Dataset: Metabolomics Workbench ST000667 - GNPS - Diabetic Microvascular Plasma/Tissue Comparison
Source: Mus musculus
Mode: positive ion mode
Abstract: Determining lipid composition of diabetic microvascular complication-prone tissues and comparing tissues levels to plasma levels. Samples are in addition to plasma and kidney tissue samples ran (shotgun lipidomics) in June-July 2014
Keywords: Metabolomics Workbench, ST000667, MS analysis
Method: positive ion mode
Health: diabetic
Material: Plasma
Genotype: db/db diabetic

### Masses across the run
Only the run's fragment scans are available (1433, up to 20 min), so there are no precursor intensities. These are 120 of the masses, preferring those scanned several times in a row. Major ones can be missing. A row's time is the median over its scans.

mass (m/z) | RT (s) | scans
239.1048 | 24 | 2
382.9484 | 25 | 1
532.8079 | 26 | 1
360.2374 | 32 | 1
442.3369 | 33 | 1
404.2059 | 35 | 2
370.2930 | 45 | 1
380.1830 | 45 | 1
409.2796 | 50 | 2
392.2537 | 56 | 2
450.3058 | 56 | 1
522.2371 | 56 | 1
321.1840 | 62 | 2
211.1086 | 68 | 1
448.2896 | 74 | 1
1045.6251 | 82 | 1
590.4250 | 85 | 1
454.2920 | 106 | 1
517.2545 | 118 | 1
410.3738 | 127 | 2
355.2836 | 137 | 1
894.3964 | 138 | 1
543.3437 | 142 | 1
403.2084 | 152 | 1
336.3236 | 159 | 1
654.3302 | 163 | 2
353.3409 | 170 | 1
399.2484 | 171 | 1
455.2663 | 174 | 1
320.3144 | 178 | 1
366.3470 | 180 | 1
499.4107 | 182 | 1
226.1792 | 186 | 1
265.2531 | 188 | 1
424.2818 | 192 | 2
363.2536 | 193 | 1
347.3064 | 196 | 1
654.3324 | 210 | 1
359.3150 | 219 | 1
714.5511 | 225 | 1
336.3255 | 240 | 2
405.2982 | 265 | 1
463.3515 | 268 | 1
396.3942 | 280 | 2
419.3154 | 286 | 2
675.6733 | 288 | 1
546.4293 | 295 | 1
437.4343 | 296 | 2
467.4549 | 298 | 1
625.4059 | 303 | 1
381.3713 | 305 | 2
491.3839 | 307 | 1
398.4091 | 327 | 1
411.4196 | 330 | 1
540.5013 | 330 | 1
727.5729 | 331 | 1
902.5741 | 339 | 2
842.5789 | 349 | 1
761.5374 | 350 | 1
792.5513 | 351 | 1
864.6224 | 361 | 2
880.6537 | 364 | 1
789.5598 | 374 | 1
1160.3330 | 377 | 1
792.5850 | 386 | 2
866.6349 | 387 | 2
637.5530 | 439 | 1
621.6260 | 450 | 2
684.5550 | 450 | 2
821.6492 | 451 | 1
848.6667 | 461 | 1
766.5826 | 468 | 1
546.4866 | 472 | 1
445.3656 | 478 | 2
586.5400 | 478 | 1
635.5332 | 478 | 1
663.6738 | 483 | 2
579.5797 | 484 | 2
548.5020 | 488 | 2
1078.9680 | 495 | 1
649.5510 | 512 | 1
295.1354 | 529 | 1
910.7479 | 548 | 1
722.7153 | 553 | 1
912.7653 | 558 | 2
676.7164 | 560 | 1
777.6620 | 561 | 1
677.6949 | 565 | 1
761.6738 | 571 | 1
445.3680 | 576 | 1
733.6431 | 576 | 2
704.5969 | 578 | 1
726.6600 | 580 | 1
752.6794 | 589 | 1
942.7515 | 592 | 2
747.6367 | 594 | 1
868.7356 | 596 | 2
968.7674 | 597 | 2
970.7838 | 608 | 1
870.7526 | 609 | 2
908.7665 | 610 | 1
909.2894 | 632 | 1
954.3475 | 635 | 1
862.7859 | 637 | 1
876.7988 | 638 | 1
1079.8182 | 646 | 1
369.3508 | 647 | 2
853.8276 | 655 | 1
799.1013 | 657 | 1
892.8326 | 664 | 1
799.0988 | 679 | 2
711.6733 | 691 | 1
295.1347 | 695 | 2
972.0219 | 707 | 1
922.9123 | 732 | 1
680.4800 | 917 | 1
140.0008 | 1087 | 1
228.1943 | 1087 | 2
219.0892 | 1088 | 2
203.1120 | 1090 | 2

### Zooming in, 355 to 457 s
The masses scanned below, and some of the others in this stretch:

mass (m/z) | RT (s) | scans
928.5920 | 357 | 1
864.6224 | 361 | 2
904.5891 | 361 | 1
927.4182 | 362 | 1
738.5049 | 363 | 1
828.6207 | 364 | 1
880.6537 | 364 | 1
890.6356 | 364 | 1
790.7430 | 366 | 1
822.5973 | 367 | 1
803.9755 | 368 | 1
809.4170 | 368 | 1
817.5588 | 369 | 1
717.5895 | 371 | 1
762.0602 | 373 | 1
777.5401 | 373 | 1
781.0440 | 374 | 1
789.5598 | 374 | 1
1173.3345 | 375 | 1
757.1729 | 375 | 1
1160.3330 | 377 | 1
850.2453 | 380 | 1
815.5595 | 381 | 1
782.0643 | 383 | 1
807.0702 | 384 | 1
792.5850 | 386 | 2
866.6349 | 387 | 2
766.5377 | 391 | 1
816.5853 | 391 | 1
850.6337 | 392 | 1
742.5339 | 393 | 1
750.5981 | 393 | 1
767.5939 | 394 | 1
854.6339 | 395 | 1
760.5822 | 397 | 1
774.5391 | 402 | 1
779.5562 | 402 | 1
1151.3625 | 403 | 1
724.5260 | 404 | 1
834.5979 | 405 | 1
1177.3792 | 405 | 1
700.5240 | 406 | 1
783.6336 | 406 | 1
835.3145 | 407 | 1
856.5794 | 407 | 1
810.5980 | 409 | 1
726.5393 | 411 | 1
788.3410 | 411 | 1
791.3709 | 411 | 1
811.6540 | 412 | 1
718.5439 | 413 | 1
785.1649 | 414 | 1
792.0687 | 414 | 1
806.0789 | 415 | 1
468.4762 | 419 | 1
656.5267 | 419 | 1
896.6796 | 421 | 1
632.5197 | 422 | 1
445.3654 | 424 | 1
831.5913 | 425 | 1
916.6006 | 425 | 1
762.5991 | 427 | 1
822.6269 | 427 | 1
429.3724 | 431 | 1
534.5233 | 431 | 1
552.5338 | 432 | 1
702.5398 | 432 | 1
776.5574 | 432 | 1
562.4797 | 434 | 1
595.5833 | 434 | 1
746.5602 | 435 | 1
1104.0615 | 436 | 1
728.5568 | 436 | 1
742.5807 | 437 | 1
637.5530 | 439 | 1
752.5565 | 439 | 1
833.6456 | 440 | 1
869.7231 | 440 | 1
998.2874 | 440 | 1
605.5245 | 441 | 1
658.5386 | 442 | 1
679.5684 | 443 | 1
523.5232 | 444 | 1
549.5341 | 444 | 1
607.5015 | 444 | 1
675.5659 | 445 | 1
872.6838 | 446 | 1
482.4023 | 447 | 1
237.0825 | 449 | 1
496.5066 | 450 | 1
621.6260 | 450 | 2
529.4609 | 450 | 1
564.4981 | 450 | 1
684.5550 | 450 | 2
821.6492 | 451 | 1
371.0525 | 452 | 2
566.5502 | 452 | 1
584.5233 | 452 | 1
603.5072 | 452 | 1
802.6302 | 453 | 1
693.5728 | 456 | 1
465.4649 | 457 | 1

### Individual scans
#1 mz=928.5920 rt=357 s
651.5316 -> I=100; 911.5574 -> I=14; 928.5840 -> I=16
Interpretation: A weak lead: PI 40:6, C49H83O13P, [M+NH4]+. (p = 0.58)

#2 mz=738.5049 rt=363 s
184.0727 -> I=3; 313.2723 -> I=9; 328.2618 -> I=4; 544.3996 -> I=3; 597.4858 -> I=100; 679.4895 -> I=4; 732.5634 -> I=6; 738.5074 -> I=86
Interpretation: Fragments are those of a phosphatidylethanolamine. Mass fits PE 36:5, C41H72NO8P, as [M+H]+.
Peak assignments: 313.2723 C19H37O3+; 738.5074 C41H73NO8P+ precursor

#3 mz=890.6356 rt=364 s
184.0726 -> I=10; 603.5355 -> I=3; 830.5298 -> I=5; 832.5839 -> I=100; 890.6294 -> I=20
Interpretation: Tentative composition C48H92NO11S+. A better scan would help confirm this. Much of the strong signal is not assigned to this ion.

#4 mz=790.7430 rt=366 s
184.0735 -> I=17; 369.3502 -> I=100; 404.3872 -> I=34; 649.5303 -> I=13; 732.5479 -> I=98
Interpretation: Tentative composition C54H96NO2+. (p = 0.58).
Peak assignments: 369.3502 C27H45+; 404.3872 C27H50NO+

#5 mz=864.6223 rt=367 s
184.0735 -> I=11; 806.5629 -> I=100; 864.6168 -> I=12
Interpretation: Tentative composition C46H88NO13+. What was isolated is the M+2 isotope of that ion. (p = 0.52)

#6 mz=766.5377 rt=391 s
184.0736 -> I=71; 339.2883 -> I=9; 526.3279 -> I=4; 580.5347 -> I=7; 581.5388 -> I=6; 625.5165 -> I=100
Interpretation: Composition C43H77NO8P+; not identified further.

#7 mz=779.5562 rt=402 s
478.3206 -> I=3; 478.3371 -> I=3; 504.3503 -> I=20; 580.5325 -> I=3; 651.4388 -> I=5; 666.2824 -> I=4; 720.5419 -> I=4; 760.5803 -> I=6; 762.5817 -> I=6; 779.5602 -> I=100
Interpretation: Tentative composition C43H81NaO8P+. This ion alone may not settle the call.

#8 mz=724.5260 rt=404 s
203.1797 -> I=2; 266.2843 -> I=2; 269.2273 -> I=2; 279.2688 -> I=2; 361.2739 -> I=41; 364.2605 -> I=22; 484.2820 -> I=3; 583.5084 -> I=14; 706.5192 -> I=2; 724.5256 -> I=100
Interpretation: A weak lead: PE O-36:5, C41H74NO7P, [M+H]+. (p = 0.59).
Peak assignments: 203.1797 C15H23+; 266.2843 C18H36N+; 269.2273 C20H29+; 279.2688 C19H35O+; 361.2739 C23H37O3+; 364.2605 C18H39NO4P+; 484.2820 C25H43NO6P+; 583.5084 C39H67O3+ loss of C2H8NO4P; 706.5192 C41H73NO6P+ loss of H2O; 724.5256 C41H75NO7P+ precursor

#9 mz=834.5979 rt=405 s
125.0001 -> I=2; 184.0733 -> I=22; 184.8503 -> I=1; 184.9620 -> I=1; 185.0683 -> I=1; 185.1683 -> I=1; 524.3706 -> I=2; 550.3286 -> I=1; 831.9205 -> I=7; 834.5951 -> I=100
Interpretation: Fragments are those of a phosphatidylcholine. Mass fits PC 40:6, C48H84NO8P, as [M+H]+. Only the total of carbons and double bonds is known.
Peak assignments: 125.0001 C2H6O4P+; 184.0733 C5H15NO4P+; 550.3286 C30H49NO6P+; 834.5951 C48H85NO8P+ precursor

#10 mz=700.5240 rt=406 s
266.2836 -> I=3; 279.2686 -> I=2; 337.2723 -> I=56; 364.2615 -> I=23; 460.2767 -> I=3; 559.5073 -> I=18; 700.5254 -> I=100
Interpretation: A weak lead: PE O-34:3, C39H74NO7P, [M+H]+. (p = 0.58).
Peak assignments: 266.2836 C18H36N+; 279.2686 C19H35O+; 337.2723 C21H37O3+; 559.5073 C37H67O3+ loss of C2H8NO4P; 700.5254 C39H75NO7P+ precursor

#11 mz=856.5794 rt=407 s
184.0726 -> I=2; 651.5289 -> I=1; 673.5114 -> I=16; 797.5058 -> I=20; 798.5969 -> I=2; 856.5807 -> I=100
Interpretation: Comes out with scan 9, and together they fit one molecule, C48H84NO8P, as [M+H]+ there and [M+Na]+ here. The ion is then C48H84NNaO8P+.
Peak assignments: 797.5058 C45H75NaO8P+ loss of C3H9N; 856.5807 C48H84NNaO8P+ precursor

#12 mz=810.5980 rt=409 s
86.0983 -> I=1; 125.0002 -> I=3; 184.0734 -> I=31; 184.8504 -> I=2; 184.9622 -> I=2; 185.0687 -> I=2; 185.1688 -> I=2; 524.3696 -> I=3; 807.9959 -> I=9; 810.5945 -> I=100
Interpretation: Level 3: PC 38:4 | C46H84NO8P | [M+H]+. Sum composition; the individual chains are not resolved.
Peak assignments: 125.0002 C2H6O4P+; 184.0734 C5H15NO4P+; 524.3696 C26H55NO7P+; 810.5945 C46H85NO8P+ precursor

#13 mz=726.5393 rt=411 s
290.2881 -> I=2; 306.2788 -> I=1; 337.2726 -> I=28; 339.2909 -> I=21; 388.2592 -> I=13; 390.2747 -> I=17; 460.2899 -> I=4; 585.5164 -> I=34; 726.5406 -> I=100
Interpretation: Ion C41H77NO7P+, likely [M+H]+ of C41H76NO7P; structure open. (p = 0.96).
Peak assignments: 337.2726 C21H37O3+; 339.2909 C21H39O3+; 388.2592 C20H39NO4P+; 390.2747 C20H41NO4P+; 726.5406 C41H77NO7P+ precursor

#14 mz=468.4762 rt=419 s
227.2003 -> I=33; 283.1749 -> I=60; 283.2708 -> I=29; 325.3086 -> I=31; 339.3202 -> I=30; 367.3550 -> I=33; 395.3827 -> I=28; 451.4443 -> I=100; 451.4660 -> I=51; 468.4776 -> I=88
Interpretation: Tentative composition C30H62NO2+.

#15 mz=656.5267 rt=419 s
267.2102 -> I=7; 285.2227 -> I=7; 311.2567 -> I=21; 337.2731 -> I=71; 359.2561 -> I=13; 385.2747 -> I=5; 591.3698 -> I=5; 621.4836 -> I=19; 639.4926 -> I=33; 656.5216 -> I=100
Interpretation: [M+NH4]+ of DG 38:7, C41H66O5 (rule-based lipid annotation). Only the total of carbons and double bonds is known.
Peak assignments: 267.2102 C20H27+; 285.2227 C20H29O+; 311.2567 C19H35O3+; 337.2731 C21H37O3+; 359.2561 C23H35O3+; 385.2747 C25H37O3+; 656.5216 C41H70NO5+ precursor

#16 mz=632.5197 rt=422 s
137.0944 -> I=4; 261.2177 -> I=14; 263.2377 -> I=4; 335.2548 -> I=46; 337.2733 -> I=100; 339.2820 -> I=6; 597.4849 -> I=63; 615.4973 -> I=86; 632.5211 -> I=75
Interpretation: Ion C39H70NO5+, likely [M+NH4]+ of C39H66O5; structure open. (p = 0.99).
Peak assignments: 337.2733 C21H37O3+; 597.4849 C39H65O4+ loss of H2O + NH3; 615.4973 C39H67O5+ loss of NH3; 632.5211 C39H70NO5+ precursor

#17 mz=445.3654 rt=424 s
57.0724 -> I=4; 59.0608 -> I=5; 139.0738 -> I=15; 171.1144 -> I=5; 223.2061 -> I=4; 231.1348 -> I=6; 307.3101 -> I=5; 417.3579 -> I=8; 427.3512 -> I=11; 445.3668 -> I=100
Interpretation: Tentative composition C29H49O3+. The call may need more than this one scan.

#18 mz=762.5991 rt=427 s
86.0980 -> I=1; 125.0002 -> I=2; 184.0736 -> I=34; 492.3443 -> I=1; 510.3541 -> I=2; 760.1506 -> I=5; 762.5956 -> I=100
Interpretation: PC 34:0, C42H84NO8P, [M+H]+; phosphatidylcholine by its class-specific fragments. Only the total of carbons and double bonds is known.
Peak assignments: 125.0002 C2H6O4P+; 184.0736 C5H15NO4P+; 510.3541 C25H53NO7P+; 762.5956 C42H85NO8P+ precursor

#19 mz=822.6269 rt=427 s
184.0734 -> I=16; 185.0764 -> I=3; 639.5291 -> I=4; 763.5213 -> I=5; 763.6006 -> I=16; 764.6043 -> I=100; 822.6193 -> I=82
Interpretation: A weak lead: PC O-40:6, C48H86NO7P, [M+H]+. What was isolated is the M+2 isotope of that ion. (p = 0.54)

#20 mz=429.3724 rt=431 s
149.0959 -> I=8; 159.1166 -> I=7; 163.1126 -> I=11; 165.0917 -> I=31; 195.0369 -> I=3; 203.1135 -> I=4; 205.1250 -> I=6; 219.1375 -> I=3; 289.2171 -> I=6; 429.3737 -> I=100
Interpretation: Tentative composition C29H49O2+. (p = 0.81).
Peak assignments: 149.0959 C10H13O+; 159.1166 C12H15+; 163.1126 C11H15O+; 165.0917 C10H13O2+; 219.1375 C14H19O2+; 289.2171 C19H29O2+ loss of C10H20; 429.3737 C29H49O2+ precursor

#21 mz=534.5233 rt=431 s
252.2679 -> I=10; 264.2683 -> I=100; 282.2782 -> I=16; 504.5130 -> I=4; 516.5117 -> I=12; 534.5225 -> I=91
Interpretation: Composition C35H68NO2+; not identified further. (p = 1.00).
Peak assignments: 252.2679 C17H34N+; 264.2683 C18H34N+; 282.2782 C18H36NO+; 516.5117 C35H66NO+ loss of H2O; 534.5225 C35H68NO2+ precursor

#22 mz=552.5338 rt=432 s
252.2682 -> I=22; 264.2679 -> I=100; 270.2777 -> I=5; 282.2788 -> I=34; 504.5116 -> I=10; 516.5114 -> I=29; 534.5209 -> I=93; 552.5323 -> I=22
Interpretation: The fragments point to ceramide: Cer 18:1;O2/17:0, C35H69NO3, [M+H]+.
Peak assignments: 252.2682 C17H34N+; 264.2679 C18H34N+; 270.2777 C17H36NO+; 282.2788 C18H36NO+; 504.5116 C34H66NO+ loss of CH4O2; 516.5114 C35H66NO+ loss of 2 H2O; 552.5323 C35H70NO3+ precursor

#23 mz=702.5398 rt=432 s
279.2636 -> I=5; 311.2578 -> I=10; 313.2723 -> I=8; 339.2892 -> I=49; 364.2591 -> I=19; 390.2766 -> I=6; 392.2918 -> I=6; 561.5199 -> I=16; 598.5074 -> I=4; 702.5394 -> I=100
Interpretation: Ion C39H77NO7P+, likely [M+H]+ of C39H76NO7P; structure open. (p = 0.99).
Peak assignments: 311.2578 C19H35O3+; 313.2723 C19H37O3+; 339.2892 C21H39O3+; 364.2591 C18H39NO4P+; 390.2766 C20H41NO4P+; 392.2918 C20H43NO4P+; 702.5394 C39H77NO7P+ precursor

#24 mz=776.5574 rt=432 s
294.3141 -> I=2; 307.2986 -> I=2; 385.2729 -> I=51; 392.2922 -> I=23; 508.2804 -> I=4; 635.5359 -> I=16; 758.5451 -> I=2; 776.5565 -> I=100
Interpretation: A weak lead: PE O-40:7, C45H78NO7P, [M+H]+. (p = 0.51).
Peak assignments: 307.2986 C21H39O+; 392.2922 C20H43NO4P+; 508.2804 C27H43NO6P+; 776.5565 C45H79NO7P+ precursor

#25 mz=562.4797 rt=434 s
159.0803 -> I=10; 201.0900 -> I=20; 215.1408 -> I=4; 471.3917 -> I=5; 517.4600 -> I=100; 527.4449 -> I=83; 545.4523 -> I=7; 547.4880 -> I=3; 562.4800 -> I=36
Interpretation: Tentative composition C35H64NO4+. (p = 0.76).
Peak assignments: 159.0803 C11H11O+; 201.0900 C13H13O2+; 517.4600 C34H61O3+ loss of CH3NO; 527.4449 C35H59O3+ loss of H2O + NH3; 562.4800 C35H64NO4+ precursor
Chance of each structure for C35H60O4 [M+NH4]+: CC(C)CCCC1(C)C(CCC(C)C)CC2(CCC(C)C)C(=O)C1(C(=O)C(C)C)C(=O)C(CCC(C)C)=C2O (18%); none of these (82%)

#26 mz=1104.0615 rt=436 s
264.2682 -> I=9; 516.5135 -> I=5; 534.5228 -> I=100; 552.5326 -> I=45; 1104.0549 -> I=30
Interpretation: Elutes with scan 22, and the two masses fit one molecule, C35H69NO3, as [M+H]+ there and [2M+H]+ here. So this ion is probably C70H139N2O6+.

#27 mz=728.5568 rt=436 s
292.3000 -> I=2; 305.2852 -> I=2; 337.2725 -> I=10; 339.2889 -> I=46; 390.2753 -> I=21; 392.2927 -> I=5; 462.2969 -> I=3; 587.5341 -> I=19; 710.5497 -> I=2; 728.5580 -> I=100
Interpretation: Ion C41H79NO7P+, likely [M+H]+ of C41H78NO7P; structure open. (p = 0.98).
Peak assignments: 337.2725 C21H37O3+; 339.2889 C21H39O3+; 390.2753 C20H41NO4P+; 462.2969 C23H45NO6P+; 728.5580 C41H79NO7P+ precursor

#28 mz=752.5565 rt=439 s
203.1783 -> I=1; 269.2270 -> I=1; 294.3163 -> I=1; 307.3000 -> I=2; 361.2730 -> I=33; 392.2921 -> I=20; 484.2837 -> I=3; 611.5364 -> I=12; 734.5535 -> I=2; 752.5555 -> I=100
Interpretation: Lipid PE O-38:5 (C43H78NO7P, [M+H]+); chains and positions are not fixed. (p = 0.99).
Peak assignments: 294.3163 C20H40N+; 307.3000 C21H39O+; 361.2730 C23H37O3+; 392.2921 C20H43NO4P+; 484.2837 C25H43NO6P+; 611.5364 C41H71O3+ loss of C2H8NO4P; 752.5555 C43H79NO7P+ precursor

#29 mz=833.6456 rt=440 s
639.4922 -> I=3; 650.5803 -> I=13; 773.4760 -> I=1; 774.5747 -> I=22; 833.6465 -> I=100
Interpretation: Likely the lipid SM 42:3;O2 (C47H91N2O6P, [M+Na]+). (p = 0.80).
Peak assignments: 774.5747 C44H82NNaO6P+ loss of C3H9N; 833.6465 C47H91N2NaO6P+ precursor

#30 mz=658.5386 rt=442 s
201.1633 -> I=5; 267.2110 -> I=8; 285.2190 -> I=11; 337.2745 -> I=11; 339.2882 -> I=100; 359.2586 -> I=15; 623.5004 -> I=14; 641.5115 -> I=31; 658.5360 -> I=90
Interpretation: Tentative composition C41H72NO5+.
Peak assignments: 201.1633 C15H21+; 267.2110 C20H27+; 337.2745 C21H37O3+; 339.2882 C21H39O3+; 359.2586 C23H35O3+; 623.5004 C41H67O4+ loss of H2O + NH3; 641.5115 C41H69O5+ loss of NH3; 658.5360 C41H72NO5+ precursor

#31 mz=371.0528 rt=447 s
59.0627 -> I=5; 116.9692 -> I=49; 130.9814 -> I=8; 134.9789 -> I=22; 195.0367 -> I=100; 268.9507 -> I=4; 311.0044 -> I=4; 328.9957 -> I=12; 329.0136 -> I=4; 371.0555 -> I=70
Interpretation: Reads as metal adduct ion. A better scan would help confirm this. (p = 0.73)

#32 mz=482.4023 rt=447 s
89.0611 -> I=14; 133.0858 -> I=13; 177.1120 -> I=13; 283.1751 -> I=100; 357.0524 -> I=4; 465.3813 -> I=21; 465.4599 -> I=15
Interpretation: Ion C25H56NO7+, likely [M+NH4]+ of C25H52O7; structure open. (p = 0.93). Class: Organooxygen compounds.
Peak assignments: 283.1751 C12H27O7+ loss of C13H29N; 465.3813 C25H53O7+ loss of NH3
Chance of each structure for C25H52O7 [M+NH4]+: CCCCCCCCCCCCCOCCOCCOCCOCCOCCOCCO (20%); CCCCCCCCCCCC(C)OCCOCCOCCOCCOCCOCCO (in silico) (10%); none of these (70%)

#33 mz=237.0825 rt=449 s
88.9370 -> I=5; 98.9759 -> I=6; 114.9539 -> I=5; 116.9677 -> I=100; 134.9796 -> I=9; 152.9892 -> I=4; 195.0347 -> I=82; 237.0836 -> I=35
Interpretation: Reads as inorganic or metal-containing ion. (p = 0.93)

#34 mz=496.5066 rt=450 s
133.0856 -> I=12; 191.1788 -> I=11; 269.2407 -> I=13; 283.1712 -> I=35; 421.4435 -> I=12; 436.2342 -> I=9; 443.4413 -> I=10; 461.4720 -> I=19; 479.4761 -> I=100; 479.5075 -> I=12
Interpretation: Tentative composition C32H66NO2+.

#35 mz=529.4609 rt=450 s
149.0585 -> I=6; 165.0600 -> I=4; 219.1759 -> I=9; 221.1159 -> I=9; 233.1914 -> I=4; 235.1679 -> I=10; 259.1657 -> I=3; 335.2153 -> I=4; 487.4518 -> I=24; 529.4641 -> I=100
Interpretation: Losses from the precursor: C2H2O to 487.4518. Formula candidates: C35H61O3+ 0.67. Top candidate: [M+H]+ of C35H60O3. Assuming C35H61O3+: assigned product ions: 487.4518 C33H59O2+, 235.1679 C15H23O2+, 233.1914 C16H25O+, 221.1159 C13H17O3+.

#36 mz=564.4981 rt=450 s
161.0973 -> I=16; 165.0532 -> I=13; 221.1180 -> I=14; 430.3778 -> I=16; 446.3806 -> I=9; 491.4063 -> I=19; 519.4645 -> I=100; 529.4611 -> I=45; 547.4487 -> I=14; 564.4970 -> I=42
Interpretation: Tentative composition C35H66NO4+. (p = 0.65).
Peak assignments: 221.1180 C13H17O3+; 519.4645 C33H61NO3+•; 529.4611 C35H61O3+ loss of H2O + NH3; 564.4970 C35H66NO4+ precursor
Chance of each structure for C35H62O4 [M+NH4]+: Bacteriohopanetetrol, CC(CCC(O)C(O)C(O)CO)C1CCC2(C)C1CCC1(C)C2CCC2C3(C)CCCC(C)(C)C3CCC21C (20%); Diepomuricanin, CCCCCCCCCCCCC1OC1CCC1OC1CCCCCCCCCCCCC1=CC(C)OC1=O (13%); none of these (67%)

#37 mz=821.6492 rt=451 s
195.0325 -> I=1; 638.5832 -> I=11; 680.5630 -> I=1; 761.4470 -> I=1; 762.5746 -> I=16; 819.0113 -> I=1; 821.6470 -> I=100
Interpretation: Ion C46H91N2NaO6P+, likely [M+Na]+ of C46H91N2O6P; structure open. (p = 0.98).
Peak assignments: 762.5746 C43H82NNaO6P+ loss of C3H9N; 821.6470 C46H91N2NaO6P+ precursor

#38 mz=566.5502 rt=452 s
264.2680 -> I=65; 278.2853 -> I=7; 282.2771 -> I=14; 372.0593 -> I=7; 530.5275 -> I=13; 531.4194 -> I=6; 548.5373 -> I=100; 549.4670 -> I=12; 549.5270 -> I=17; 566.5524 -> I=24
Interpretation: The fragments point to ceramide: Cer 18:1;O2/18:0, C36H71NO3, [M+H]+.
Peak assignments: 264.2680 C18H34N+; 278.2853 C19H36N+; 530.5275 C36H68NO+ loss of 2 H2O; 548.5373 C36H70NO2+ loss of H2O; 549.5270 C36H69O3+ loss of NH3; 566.5524 C36H72NO3+ precursor

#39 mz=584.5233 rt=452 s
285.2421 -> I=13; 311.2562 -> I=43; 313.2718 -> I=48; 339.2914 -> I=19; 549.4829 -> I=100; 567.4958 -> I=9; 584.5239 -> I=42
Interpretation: Fragments are those of a diacylglycerol. Mass fits DG 32:1, C35H66O5, as [M+NH4]+.
Peak assignments: 285.2421 C17H33O3+; 311.2562 C19H35O3+; 339.2914 C21H39O3+; 567.4958 C35H67O5+ loss of NH3; 584.5239 C35H70NO5+ precursor

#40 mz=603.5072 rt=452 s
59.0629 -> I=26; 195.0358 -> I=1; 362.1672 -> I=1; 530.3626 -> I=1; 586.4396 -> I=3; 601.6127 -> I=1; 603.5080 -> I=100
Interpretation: Tentative composition C37H67N2O4+. This ion alone may not settle the call.

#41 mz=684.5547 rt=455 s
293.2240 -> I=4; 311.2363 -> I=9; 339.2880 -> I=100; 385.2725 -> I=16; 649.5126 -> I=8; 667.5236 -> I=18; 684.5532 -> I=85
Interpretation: Ion C43H74NO5+, likely [M+NH4]+ of C43H70O5; structure open. (p = 1.00).
Peak assignments: 311.2363 C22H31O+; 339.2880 C21H39O3+; 385.2725 C25H37O3+; 684.5532 C43H74NO5+ precursor

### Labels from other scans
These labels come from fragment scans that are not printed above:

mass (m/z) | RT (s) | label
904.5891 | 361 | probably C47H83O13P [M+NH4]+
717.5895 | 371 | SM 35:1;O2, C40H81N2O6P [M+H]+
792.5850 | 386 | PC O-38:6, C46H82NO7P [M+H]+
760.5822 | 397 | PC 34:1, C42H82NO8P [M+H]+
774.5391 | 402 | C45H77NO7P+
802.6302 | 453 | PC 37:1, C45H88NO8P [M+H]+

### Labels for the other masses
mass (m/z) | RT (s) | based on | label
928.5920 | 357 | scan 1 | tentatively PI 40:6, C49H83O13P [M+NH4]+
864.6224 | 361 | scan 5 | perhaps an isotope peak of C46H88NO13+
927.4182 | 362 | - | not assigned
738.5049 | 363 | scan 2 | PE 36:5, C41H72NO8P [M+H]+
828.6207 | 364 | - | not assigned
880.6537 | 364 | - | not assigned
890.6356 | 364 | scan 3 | tentatively C48H92NO11S+ (the spectrum may be mixed)
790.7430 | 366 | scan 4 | tentatively C54H96NO2+
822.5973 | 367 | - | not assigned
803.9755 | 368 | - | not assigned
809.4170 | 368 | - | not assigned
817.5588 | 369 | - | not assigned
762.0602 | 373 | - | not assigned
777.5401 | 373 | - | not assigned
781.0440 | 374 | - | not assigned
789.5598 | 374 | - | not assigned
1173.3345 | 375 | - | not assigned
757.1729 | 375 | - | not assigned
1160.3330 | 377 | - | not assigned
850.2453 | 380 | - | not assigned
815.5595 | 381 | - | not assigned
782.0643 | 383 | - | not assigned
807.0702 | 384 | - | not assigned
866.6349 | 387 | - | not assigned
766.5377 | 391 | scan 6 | probably C43H77NO8P+
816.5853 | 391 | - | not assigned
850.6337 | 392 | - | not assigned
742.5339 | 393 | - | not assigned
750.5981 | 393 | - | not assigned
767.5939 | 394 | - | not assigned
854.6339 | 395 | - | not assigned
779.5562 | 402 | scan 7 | tentatively C43H81NaO8P+
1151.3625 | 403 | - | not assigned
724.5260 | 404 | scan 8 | tentatively PE O-36:5, C41H74NO7P [M+H]+
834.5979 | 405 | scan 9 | PC 40:6, C48H84NO8P [M+H]+
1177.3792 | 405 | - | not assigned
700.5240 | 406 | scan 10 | tentatively PE O-34:3, C39H74NO7P [M+H]+
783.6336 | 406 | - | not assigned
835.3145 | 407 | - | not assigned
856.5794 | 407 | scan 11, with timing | probably [M+Na]+ of the molecule that gives 834.5979 (PC 40:6)
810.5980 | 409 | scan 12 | PC 38:4, C46H84NO8P [M+H]+
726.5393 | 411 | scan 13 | probably C41H76NO7P [M+H]+
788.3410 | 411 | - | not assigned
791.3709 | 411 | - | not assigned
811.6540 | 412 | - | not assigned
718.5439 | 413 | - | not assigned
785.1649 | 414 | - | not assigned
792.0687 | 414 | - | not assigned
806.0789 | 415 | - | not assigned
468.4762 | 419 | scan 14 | tentatively C30H62NO2+
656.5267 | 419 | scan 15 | DG 38:7, C41H66O5 [M+NH4]+
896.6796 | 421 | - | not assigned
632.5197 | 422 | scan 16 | probably C39H66O5 [M+NH4]+
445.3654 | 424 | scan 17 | tentatively C29H49O3+
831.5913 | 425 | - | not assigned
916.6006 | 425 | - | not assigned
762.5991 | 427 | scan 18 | PC 34:0, C42H84NO8P [M+H]+
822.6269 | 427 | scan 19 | perhaps an isotope peak of C48H87NO7P+
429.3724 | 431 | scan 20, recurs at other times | tentatively C29H49O2+ (perhaps background, or a peak's tail)
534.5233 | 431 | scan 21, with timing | probably [M+H-H2O]+ of the molecule that gives 552.5338 (Cer 18:1;O2/17:0)
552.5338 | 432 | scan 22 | Cer 18:1;O2/17:0, C35H69NO3 [M+H]+
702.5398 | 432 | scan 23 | probably C39H76NO7P [M+H]+
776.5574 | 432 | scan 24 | tentatively PE O-40:7, C45H78NO7P [M+H]+
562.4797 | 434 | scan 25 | tentatively C35H64NO4+
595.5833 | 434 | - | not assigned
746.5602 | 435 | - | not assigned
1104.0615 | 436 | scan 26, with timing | probably [2M+H]+ of the molecule that gives 552.5338 (Cer 18:1;O2/17:0)
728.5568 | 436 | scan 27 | probably C41H78NO7P [M+H]+
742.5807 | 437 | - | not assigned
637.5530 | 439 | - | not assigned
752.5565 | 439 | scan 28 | PE O-38:5, C43H78NO7P [M+H]+
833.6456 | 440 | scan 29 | likely SM 42:3;O2, C47H91N2O6P [M+Na]+
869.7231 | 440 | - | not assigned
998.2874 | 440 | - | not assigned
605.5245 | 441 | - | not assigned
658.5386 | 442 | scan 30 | tentatively C41H72NO5+
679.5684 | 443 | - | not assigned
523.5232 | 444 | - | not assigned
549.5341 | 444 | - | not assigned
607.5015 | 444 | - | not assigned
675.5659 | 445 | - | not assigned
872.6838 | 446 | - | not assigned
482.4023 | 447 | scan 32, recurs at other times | probably C25H52O7 [M+NH4]+ (perhaps background, or a peak's tail)
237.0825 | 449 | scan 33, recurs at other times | probably an inorganic or metal-containing ion (perhaps background, or a peak's tail)
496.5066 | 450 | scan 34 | tentatively C32H66NO2+
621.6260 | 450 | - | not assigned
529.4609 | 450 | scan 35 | not assigned
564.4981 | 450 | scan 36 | tentatively C35H66NO4+
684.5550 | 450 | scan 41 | probably C43H70O5 [M+NH4]+
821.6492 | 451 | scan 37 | probably C46H91N2O6P [M+Na]+
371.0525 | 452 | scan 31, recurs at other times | probably a metal adduct ion (perhaps background, or a peak's tail)
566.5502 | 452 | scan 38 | Cer 18:1;O2/18:0, C36H71NO3 [M+H]+
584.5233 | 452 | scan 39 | DG 32:1, C35H66O5 [M+NH4]+
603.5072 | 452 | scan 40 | tentatively C37H67N2O4+
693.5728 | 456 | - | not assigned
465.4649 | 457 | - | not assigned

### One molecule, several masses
- At 405 s, 2 masses probably come from one molecule, PC 40:6 (C48H84NO8P): 834.5979 [M+H]+ and 856.5794 [M+Na]+.
- At 432 s, 3 masses probably come from one molecule, Cer 18:1;O2/17:0 (C35H69NO3): 552.5338 [M+H]+, 534.5233 [M+H-H2O]+ and 1104.0615 [2M+H]+.